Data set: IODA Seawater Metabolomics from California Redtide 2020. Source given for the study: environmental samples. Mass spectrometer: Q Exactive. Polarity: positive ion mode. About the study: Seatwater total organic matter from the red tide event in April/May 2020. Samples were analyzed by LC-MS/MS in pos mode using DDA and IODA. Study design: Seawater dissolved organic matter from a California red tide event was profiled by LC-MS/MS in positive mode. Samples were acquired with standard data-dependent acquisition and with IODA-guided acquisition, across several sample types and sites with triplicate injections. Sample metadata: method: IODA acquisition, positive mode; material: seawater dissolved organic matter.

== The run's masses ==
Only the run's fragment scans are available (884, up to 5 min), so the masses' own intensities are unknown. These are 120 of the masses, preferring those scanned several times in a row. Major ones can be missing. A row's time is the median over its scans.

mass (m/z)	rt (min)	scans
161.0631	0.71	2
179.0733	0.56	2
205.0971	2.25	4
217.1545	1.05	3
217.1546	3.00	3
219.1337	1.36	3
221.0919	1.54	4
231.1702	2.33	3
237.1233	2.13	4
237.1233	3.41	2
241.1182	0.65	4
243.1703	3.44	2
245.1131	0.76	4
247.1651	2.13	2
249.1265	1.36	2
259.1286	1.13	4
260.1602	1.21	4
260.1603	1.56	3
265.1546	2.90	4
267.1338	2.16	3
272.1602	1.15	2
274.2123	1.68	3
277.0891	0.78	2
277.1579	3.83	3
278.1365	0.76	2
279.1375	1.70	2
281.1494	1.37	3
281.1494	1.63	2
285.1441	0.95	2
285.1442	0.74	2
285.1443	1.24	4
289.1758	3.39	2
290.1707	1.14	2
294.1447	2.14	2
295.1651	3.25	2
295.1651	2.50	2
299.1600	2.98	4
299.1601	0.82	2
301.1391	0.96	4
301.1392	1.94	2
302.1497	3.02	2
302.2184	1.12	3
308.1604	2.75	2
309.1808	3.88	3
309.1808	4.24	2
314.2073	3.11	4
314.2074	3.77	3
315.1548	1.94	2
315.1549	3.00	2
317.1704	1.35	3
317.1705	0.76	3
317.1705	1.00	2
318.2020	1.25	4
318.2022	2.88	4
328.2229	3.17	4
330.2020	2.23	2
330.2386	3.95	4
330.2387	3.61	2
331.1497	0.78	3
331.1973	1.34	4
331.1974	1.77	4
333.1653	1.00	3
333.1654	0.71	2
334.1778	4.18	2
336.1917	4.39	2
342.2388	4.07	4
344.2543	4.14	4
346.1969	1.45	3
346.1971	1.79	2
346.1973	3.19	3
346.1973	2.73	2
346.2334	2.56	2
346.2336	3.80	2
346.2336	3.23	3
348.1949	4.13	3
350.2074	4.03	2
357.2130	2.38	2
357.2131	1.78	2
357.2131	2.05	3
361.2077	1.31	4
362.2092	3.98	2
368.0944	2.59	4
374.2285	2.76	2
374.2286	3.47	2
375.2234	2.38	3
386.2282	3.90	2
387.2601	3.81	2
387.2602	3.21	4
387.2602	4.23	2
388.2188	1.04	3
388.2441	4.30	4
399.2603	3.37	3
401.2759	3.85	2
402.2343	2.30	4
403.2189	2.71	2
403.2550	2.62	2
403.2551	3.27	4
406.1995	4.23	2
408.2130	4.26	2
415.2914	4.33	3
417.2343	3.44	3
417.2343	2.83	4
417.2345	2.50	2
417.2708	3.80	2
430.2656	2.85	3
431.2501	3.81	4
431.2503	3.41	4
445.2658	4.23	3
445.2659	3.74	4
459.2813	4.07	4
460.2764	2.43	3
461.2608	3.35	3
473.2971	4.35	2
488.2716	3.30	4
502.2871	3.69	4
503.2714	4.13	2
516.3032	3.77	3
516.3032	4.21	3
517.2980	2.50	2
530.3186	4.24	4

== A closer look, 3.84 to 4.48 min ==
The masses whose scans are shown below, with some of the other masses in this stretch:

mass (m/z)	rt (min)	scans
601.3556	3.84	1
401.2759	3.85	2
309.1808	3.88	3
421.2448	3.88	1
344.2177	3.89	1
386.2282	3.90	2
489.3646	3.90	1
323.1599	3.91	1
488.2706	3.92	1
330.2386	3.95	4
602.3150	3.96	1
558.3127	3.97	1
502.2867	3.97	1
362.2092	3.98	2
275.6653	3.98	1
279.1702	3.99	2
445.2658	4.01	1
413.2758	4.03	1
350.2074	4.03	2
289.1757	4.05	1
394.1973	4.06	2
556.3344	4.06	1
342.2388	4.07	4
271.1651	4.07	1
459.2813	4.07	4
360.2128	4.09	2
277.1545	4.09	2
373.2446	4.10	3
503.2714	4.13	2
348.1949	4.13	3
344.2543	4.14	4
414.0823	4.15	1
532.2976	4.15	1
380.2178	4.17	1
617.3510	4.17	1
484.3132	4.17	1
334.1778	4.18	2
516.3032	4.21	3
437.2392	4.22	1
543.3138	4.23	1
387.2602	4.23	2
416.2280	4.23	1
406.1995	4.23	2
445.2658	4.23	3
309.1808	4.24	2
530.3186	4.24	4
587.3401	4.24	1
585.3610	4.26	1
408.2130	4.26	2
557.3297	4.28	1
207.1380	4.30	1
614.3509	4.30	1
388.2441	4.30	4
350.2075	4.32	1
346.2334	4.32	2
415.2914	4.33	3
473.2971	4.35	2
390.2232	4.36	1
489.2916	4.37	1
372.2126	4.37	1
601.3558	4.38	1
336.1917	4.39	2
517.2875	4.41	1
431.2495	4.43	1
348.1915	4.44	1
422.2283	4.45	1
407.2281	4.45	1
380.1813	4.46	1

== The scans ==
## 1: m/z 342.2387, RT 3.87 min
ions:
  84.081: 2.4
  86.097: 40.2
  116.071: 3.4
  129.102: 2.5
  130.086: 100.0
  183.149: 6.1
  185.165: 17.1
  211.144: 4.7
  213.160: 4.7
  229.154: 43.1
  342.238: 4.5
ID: Tentatively Leu-Ile-Pro, CCC(C)C(NC(=O)C(N)CC(C)C)C(=O)N1CCCC1C(=O)O or a related isomer (C17H31N3O4, [M+H]+). (p = 0.51).
Annotated peaks: 86.097 C5H12N+; 130.086 C6H12NO2+; 183.149 C10H19N2O+; 185.165 C10H21N2O+; 211.144 C11H19N2O2+; 213.160 C11H21N2O2+; 229.154 C11H21N2O3+; 342.238 precursor

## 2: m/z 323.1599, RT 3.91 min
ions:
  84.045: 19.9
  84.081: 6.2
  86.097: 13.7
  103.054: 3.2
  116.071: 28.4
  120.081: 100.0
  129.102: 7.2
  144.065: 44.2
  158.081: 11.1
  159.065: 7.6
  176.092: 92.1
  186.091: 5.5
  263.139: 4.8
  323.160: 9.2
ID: Likely COC(=O)CCC(NC(=O)C(N)Cc1ccccc1)C(=O)OC or a close isomer (C16H22N2O5, [M+H]+). (p = 0.72). Likely class: Carboxylic acids and derivatives.
Annotated peaks: 84.045 C4H6NO+; 84.081 C5H10N+; 86.097 C5H12N+; 116.071 C5H10NO2+; 144.065 C6H10NO3+; 158.081 C7H12NO3+; 159.065 C7H11O4+; 176.092 C7H14NO4+; 186.091 C12H12NO+; 263.139 C14H19N2O3+; 323.160 precursor

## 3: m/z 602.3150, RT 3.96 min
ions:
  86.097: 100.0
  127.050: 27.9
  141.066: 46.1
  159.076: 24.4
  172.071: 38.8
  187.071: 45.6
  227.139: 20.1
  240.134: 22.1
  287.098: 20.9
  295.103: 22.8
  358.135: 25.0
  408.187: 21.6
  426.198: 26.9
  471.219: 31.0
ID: Likely formula C25H43N7O10 ([M+H]+, ion C25H44N7O10+). (p = 0.82).
Annotated peaks: 86.097 C5H12N+; 127.050 C5H7N2O2+; 141.066 C6H9N2O2+; 159.076 C6H11N2O3+; 172.071 C6H10N3O3+; 187.071 C7H11N2O4+; 227.139 C11H19N2O3+; 240.134 C11H18N3O3+; 295.103 C12H15N4O5+; 358.135 C13H20N5O7+; 426.198 C18H28N5O7+; 471.219 C19H31N6O8+

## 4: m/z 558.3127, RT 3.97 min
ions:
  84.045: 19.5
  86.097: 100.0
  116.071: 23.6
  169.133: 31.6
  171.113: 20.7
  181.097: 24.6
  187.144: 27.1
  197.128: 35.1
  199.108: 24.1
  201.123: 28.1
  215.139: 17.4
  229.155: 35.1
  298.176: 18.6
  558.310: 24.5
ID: Low-mass fragments fit 171.113 C8H15N2O2+, 169.133 C9H17N2O+, 116.071 C5H10NO2+. No confident formula. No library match.

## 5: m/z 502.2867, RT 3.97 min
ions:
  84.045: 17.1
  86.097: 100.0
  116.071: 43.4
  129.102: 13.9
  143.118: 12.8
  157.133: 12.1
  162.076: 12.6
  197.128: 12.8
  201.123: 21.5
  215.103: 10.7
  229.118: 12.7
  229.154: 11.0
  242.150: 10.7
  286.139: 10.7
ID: Best ion formula, uncertain: C22H40N5O8+. This spectrum alone may not be enough to confirm it. (p = 0.68).
Annotated peaks: 84.045 C4H6NO+; 86.097 C5H12N+; 116.071 C5H10NO2+; 157.133 C8H17N2O+; 162.076 C6H12NO4+; 197.128 C10H17N2O2+; 201.123 C9H17N2O3+; 215.103 C9H15N2O4+; 229.118 C10H17N2O4+; 229.154 C11H21N2O3+; 242.150 C11H20N3O3+; 286.139 C12H20N3O5+

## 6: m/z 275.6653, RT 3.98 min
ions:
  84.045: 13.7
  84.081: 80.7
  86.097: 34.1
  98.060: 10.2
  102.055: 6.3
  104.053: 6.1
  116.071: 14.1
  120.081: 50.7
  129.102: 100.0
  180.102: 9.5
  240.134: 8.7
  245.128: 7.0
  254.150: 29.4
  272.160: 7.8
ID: No confident formula. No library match.

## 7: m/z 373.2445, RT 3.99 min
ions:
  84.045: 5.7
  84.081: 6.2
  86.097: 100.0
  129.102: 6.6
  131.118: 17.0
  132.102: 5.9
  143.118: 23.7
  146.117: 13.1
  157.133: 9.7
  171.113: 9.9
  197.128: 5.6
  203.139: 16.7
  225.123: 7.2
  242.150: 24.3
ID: Tentatively Gln-Leu-Ile, CCC(C)C(NC(=O)C(CC(C)C)NC(=O)C(N)CCC(N)=O)C(=O)O or a related isomer (C17H32N4O5, [M+H]+). (p = 0.51).
Annotated peaks: 84.045 C4H6NO+; 84.081 C5H10N+; 86.097 C5H12N+; 131.118 C6H15N2O+; 132.102 C6H14NO2+; 146.117 C7H16NO2+; 157.133 C8H17N2O+; 171.113 C8H15N2O2+; 197.128 C10H17N2O2+; 203.139 C9H19N2O3+; 225.123 C11H17N2O3+; 242.150 C11H20N3O3+

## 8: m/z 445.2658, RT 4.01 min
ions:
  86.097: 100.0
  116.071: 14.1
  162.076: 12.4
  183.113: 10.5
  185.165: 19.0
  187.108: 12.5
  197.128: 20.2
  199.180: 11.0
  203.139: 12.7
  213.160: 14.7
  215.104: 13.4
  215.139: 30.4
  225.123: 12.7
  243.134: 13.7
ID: Likely formula C20H36N4O7 ([M+H]+, ion C20H37N4O7+). (p = 0.81).
Annotated peaks: 86.097 C5H12N+; 116.071 C5H10NO2+; 162.076 C6H12NO4+; 183.113 C9H15N2O2+; 185.165 C10H21N2O+; 187.108 C8H15N2O3+; 197.128 C10H17N2O2+; 199.180 C11H23N2O+; 203.139 C9H19N2O3+; 213.160 C11H21N2O2+; 215.104 C9H15N2O4+; 215.139 C10H19N2O3+; 225.123 C11H17N2O3+; 243.134 C11H19N2O4+

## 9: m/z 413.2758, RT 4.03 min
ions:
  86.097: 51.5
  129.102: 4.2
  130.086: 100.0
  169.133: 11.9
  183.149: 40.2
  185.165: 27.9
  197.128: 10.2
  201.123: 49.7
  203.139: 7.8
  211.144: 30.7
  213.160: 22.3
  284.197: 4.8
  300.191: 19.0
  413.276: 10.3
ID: Best ion formula, uncertain: C20H37N4O5+. (p = 0.61).
Annotated peaks: 86.097 C5H12N+; 130.086 C6H12NO2+; 169.133 C9H17N2O+; 183.149 C10H19N2O+; 185.165 C10H21N2O+; 197.128 C10H17N2O2+; 201.123 C9H17N2O3+; 203.139 C9H19N2O3+; 211.144 C11H19N2O2+; 213.160 C11H21N2O2+; 284.197 C14H26N3O3+; 300.191 C14H26N3O4+; 413.276 precursor

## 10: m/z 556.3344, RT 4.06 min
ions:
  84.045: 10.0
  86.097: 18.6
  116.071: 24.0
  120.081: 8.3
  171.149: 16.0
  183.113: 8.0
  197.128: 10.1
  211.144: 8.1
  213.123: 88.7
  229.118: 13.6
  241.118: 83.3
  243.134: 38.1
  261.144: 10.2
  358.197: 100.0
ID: Low-mass fragments fit 171.149 C9H19N2O+, 116.071 C5H10NO2+. Candidate ion formulas, none certain: C26H46N5O8+ 0.10. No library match.

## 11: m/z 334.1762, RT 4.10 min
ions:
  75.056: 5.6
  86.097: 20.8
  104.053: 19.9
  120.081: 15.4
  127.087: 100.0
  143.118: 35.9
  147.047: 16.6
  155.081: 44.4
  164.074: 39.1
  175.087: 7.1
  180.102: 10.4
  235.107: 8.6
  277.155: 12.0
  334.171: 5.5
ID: Best ion formula, uncertain: C17H24N3O4+. (p = 0.68).
Candidates for C17H23N3O4 [M+H]+, with the chance of each: 0.12 COC(=O)C(Cc1ccccc1)NC(=O)C1CCCN1C(=O)CN (in silico); 0.88 none of these
Annotated peaks: 75.056 C2H7N2O+; 86.097 C5H12N+; 127.087 C6H11N2O+; 155.081 C7H11N2O2+; 175.087 C10H11N2O+; 180.102 C10H14NO2+; 235.107 C12H15N2O3+; 277.155 C15H21N2O3+

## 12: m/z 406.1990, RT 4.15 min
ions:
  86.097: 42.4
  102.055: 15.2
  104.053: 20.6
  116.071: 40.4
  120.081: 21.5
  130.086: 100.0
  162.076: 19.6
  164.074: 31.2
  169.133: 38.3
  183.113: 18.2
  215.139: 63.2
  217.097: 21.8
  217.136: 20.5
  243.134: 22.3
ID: Best ion formula, uncertain: C17H32N3O6S+. A better scan would help confirm this. (p = 0.63).
Annotated peaks: 86.097 C5H12N+; 102.055 C4H8NO2+; 104.053 C4H10NS+; 116.071 C5H10NO2+; 130.086 C6H12NO2+; 162.076 C6H12NO4+; 164.074 C6H14NO2S+; 169.133 C9H17N2O+; 183.113 C9H15N2O2+; 215.139 C10H19N2O3+; 217.097 C12H13N2O2+; 217.136 C10H21N2OS+; 243.134 C11H19N2O4+

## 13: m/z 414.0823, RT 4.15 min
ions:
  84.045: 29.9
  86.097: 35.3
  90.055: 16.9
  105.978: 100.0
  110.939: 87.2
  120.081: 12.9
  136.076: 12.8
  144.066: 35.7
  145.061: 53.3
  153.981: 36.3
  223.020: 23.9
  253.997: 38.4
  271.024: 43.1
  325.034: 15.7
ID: Likely formula C13H23N3O6S3 ([M+H]+, ion C13H24N3O6S3+). (p = 0.79).
Candidates for C13H23N3O6S3 [M+H]+, with the chance of each: 0.14 COC(=O)CNC(=O)C(CSSSC)NC(=O)CCC(N)C(=O)OC (in silico); 0.86 none of these
Annotated peaks: 84.045 C4H6NO+; 86.097 C5H12N+; 90.055 C3H8NO2+; 105.978 C2H4NS2+; 136.076 C8H10NO+; 144.066 C6H10NO3+; 145.061 C5H9N2O3+; 153.981 C2H4NO5S+; 223.020 C6H11N2O3S2+; 253.997 C7H12NO3S3+; 271.024 C7H15N2O3S3+; 325.034 C10H17N2O4S3+

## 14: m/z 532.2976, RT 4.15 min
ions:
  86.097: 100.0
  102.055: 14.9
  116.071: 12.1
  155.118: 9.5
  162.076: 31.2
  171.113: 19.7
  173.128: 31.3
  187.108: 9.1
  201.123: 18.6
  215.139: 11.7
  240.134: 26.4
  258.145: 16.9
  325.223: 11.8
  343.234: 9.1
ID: Low-mass fragments fit 173.128 C8H17N2O2+, 171.113 C8H15N2O2+, 162.076 C6H12NO4+, 155.118 C8H15N2O+, 116.071 C5H10NO2+, 102.055 C4H8NO2+. No confident formula. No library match.

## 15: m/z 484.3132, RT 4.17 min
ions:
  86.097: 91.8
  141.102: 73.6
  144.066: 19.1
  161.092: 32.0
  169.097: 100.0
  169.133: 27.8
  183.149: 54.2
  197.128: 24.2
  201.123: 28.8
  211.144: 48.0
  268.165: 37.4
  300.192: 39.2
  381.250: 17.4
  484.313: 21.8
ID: Low-mass fragments fit 169.133 C9H17N2O+, 169.097 C8H13N2O2+, 161.092 C6H13N2O3+, 144.066 C6H10NO3+, 141.102 C7H13N2O+. No confident formula. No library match.

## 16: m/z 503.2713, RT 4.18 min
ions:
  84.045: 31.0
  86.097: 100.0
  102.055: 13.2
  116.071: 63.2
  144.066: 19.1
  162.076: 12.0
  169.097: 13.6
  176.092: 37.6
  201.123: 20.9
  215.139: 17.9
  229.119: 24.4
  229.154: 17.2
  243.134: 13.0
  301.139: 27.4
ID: Low-mass fragments fit 169.097 C8H13N2O2+, 162.076 C6H12NO4+, 144.066 C6H10NO3+, 116.071 C5H10NO2+, 102.055 C4H8NO2+. No confident formula. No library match.

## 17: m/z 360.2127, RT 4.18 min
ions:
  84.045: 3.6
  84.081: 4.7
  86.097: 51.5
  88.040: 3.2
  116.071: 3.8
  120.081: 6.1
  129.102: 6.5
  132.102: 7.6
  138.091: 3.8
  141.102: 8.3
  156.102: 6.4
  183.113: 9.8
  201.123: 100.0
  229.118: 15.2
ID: Tentatively Asp-Ile-Ile, CCC(C)C(NC(=O)C(NC(=O)C(N)CC(=O)O)C(C)CC)C(=O)O or a related isomer (C16H29N3O6, [M+H]+). (p = 0.51).
Annotated peaks: 84.081 C5H10N+; 86.097 C5H12N+; 132.102 C6H14NO2+; 141.102 C7H13N2O+; 156.102 C8H14NO2+; 183.113 C9H15N2O2+; 201.123 C9H17N2O3+; 229.118 C10H17N2O4+

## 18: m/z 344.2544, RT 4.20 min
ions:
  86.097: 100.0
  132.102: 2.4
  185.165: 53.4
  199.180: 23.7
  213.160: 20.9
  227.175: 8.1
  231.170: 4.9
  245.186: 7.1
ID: Tentatively Val-Leu-Ile, CCC(C)C(NC(=O)C(CC(C)C)NC(=O)C(N)C(C)C)C(=O)O or a related isomer (C17H33N3O4, [M+H]+). (p = 0.51).
Annotated peaks: 86.097 C5H12N+; 185.165 C10H21N2O+; 199.180 C11H23N2O+; 213.160 C11H21N2O2+; 227.175 C12H23N2O2+; 231.170 C11H23N2O3+; 245.186 C12H25N2O3+

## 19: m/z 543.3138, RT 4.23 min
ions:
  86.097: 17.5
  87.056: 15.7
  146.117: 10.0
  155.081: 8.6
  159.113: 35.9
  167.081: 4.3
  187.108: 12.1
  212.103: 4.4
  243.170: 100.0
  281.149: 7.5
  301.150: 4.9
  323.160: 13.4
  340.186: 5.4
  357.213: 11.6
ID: Low-mass fragments fit 159.113 C7H15N2O2+, 155.081 C7H11N2O2+, 146.117 C7H16NO2+. Candidate ion formulas, none certain: C24H43N6O8+ 0.23. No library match.

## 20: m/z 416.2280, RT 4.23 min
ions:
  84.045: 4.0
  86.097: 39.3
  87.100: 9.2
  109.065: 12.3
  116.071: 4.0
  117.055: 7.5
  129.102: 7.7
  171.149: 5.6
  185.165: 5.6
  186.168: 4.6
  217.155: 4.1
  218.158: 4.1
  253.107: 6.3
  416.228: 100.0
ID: Low-mass fragments fit 171.149 C9H19N2O+, 117.055 C5H9O3+, 116.071 C5H10NO2+, 109.065 C7H9O+. No confident formula. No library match.

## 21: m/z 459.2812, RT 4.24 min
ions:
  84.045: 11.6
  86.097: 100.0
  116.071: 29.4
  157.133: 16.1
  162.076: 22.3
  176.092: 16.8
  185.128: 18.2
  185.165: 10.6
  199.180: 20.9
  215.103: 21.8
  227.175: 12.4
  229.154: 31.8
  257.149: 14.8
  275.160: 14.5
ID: Best ion formula, uncertain: C21H39N4O7+. (p = 0.54).
Annotated peaks: 84.045 C4H6NO+; 86.097 C5H12N+; 116.071 C5H10NO2+; 157.133 C8H17N2O+; 162.076 C6H12NO4+; 176.092 C7H14NO4+; 185.128 C9H17N2O2+; 185.165 C10H21N2O+; 199.180 C11H23N2O+; 215.103 C9H15N2O4+; 227.175 C12H23N2O2+; 229.154 C11H21N2O3+; 257.149 C12H21N2O4+; 275.160 C12H23N2O5+

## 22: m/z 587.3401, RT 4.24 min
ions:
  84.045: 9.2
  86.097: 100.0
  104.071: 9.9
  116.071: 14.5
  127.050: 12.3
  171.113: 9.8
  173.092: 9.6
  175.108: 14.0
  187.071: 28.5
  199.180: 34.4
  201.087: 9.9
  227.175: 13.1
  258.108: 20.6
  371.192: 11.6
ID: Best ion formula, uncertain: C26H47N6O9+. This spectrum alone may not be enough to confirm it. (p = 0.71).
Annotated peaks: 84.045 C4H6NO+; 86.097 C5H12N+; 104.071 C4H10NO2+; 116.071 C5H10NO2+; 127.050 C5H7N2O2+; 171.113 C8H15N2O2+; 173.092 C7H13N2O3+; 175.108 C7H15N2O3+; 187.071 C7H11N2O4+; 199.180 C11H23N2O+; 201.087 C8H13N2O4+; 227.175 C12H23N2O2+; 258.108 C10H16N3O5+; 371.192 C16H27N4O6+

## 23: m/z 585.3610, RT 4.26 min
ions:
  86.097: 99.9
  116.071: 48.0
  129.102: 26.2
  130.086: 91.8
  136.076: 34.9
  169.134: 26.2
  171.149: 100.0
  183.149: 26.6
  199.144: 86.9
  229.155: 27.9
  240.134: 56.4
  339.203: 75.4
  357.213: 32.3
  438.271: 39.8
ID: Low-mass fragments fit 171.149 C9H19N2O+, 169.134 C9H17N2O+, 136.076 C8H10NO+, 130.086 C6H12NO2+, 116.071 C5H10NO2+. Possible markers: 136.076 (tyrosine immonium). No confident formula. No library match.

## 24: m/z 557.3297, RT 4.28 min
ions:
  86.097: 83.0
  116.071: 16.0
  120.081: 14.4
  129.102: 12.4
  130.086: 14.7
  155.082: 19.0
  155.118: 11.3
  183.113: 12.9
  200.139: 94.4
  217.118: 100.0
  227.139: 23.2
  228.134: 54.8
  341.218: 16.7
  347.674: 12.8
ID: Likely formula C25H44N6O8 ([M+H]+, ion C25H45N6O8+). (p = 0.87).
Annotated peaks: 86.097 C5H12N+; 116.071 C5H10NO2+; 130.086 C6H12NO2+; 155.082 C7H11N2O2+; 155.118 C8H15N2O+; 183.113 C9H15N2O2+; 200.139 C9H18N3O2+; 217.118 C9H17N2O4+; 227.139 C11H19N2O3+; 228.134 C10H18N3O3+; 341.218 C16H29N4O4+

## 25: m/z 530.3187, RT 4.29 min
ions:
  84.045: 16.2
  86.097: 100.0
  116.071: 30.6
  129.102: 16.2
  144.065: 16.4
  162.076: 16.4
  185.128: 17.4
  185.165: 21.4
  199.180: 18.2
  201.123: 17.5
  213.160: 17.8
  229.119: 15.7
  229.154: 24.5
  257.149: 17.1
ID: Best ion formula, uncertain: C24H44N5O8+. This spectrum alone may not be enough to confirm it. (p = 0.65).
Annotated peaks: 84.045 C4H6NO+; 86.097 C5H12N+; 116.071 C5H10NO2+; 144.065 C6H10NO3+; 162.076 C6H12NO4+; 185.128 C9H17N2O2+; 185.165 C10H21N2O+; 199.180 C11H23N2O+; 201.123 C9H17N2O3+; 213.160 C11H21N2O2+; 229.119 C10H17N2O4+; 229.154 C11H21N2O3+; 257.149 C12H21N2O4+

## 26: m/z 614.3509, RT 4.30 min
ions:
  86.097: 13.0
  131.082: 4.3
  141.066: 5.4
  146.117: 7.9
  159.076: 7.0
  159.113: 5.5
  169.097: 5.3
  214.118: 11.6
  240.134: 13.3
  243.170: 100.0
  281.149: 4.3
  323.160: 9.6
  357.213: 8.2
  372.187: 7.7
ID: Low-mass fragments fit 169.097 C8H13N2O2+, 159.113 C7H15N2O2+, 159.076 C6H11N2O3+, 146.117 C7H16NO2+, 141.066 C6H9N2O2+. No confident formula. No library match.

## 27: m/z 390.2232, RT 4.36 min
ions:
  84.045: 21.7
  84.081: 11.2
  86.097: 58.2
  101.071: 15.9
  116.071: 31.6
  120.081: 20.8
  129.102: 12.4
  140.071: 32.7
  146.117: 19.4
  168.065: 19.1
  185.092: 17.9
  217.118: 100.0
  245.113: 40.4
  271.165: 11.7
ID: Best ion formula, uncertain: C17H32N3O7+. (p = 0.58).
Annotated peaks: 84.045 C4H6NO+; 84.081 C5H10N+; 86.097 C5H12N+; 101.071 C4H9N2O+; 116.071 C5H10NO2+; 140.071 C7H10NO2+; 146.117 C7H16NO2+; 168.065 C8H10NO3+; 185.092 C8H13N2O3+; 217.118 C9H17N2O4+; 245.113 C10H17N2O5+; 271.165 C13H23N2O4+

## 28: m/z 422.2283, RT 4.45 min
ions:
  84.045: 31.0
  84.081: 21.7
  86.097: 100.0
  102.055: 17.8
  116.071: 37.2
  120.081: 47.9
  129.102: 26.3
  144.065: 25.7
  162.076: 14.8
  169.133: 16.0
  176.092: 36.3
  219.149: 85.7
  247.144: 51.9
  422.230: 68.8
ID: Best ion formula, uncertain: C21H32N3O6+. (p = 0.50).
Annotated peaks: 84.045 C4H6NO+; 84.081 C5H10N+; 86.097 C5H12N+; 102.055 C4H8NO2+; 116.071 C5H10NO2+; 144.065 C6H10NO3+; 162.076 C6H12NO4+; 169.133 C9H17N2O+; 176.092 C7H14NO4+; 219.149 C13H19N2O+; 247.144 C14H19N2O2+; 422.230 precursor

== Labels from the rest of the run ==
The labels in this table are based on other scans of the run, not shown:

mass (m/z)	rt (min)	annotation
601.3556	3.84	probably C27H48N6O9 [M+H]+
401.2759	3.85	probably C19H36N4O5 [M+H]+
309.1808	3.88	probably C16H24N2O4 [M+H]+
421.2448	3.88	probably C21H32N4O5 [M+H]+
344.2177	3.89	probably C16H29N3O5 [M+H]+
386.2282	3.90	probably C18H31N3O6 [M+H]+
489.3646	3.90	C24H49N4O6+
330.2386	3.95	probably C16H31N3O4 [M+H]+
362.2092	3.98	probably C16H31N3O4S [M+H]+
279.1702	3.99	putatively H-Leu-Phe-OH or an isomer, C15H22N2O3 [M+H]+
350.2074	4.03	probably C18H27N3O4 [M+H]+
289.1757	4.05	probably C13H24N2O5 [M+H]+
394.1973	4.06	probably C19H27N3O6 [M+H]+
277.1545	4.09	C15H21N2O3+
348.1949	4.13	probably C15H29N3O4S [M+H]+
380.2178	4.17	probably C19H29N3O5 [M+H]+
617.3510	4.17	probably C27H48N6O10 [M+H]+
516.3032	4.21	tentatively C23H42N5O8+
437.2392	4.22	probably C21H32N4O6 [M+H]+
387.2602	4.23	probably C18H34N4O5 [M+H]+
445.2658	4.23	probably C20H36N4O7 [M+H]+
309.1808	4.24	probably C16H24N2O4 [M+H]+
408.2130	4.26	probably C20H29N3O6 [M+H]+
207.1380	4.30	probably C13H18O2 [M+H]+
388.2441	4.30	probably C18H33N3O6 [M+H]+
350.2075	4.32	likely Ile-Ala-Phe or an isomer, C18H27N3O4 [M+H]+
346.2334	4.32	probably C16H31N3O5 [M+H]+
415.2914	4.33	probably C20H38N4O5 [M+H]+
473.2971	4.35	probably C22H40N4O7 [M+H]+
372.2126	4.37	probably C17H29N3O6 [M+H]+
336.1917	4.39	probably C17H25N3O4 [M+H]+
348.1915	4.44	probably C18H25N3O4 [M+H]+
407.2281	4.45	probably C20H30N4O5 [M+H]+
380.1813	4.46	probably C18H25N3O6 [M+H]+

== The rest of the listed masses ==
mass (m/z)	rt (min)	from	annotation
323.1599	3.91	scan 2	likely COC(=O)CCC(NC(=O)C(N)Cc1ccccc1)C(=O)OC or an isomer, C16H22N2O5 [M+H]+
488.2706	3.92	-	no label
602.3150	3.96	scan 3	probably C25H43N7O10 [M+H]+
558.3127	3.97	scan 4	no label
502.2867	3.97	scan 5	tentatively C22H40N5O8+
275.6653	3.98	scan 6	no label
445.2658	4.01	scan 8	probably C20H36N4O7 [M+H]+
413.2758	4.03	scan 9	tentatively C20H37N4O5+
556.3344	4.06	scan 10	no label
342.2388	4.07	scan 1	tentatively Leu-Ile-Pro or an isomer, C17H31N3O4 [M+H]+
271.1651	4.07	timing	probably [M+H-H2O]+ of the molecule that gives 289.1757 (C13H24N2O5)
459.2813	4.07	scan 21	tentatively C21H39N4O7+
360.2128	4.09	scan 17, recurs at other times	tentatively Asp-Ile-Ile or an isomer, C16H29N3O6 [M+H]+ (perhaps background, or a peak's tail)
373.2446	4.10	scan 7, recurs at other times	tentatively Gln-Leu-Ile or an isomer, C17H32N4O5 [M+H]+ (perhaps background, or a peak's tail)
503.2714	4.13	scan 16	no label
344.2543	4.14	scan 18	tentatively Val-Leu-Ile or an isomer, C17H33N3O4 [M+H]+
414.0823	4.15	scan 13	probably C13H23N3O6S3 [M+H]+
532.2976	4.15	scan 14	no label
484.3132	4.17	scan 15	no label
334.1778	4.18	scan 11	tentatively C17H24N3O4+
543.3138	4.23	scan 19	no label
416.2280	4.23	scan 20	no label
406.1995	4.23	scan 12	tentatively C17H32N3O6S+
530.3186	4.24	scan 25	tentatively C24H44N5O8+
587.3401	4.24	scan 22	tentatively C26H47N6O9+
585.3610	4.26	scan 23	no label
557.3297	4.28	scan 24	probably C25H44N6O8 [M+H]+
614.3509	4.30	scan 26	no label
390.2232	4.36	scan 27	tentatively C17H32N3O7+
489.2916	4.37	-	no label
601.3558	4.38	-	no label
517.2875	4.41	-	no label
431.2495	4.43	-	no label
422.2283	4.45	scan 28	tentatively C21H32N3O6+

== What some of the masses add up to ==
- At 4.05 min, 2 masses probably come from one molecule, C13H24N2O5: 289.1757 [M+H]+ and 271.1651 [M+H-H2O]+.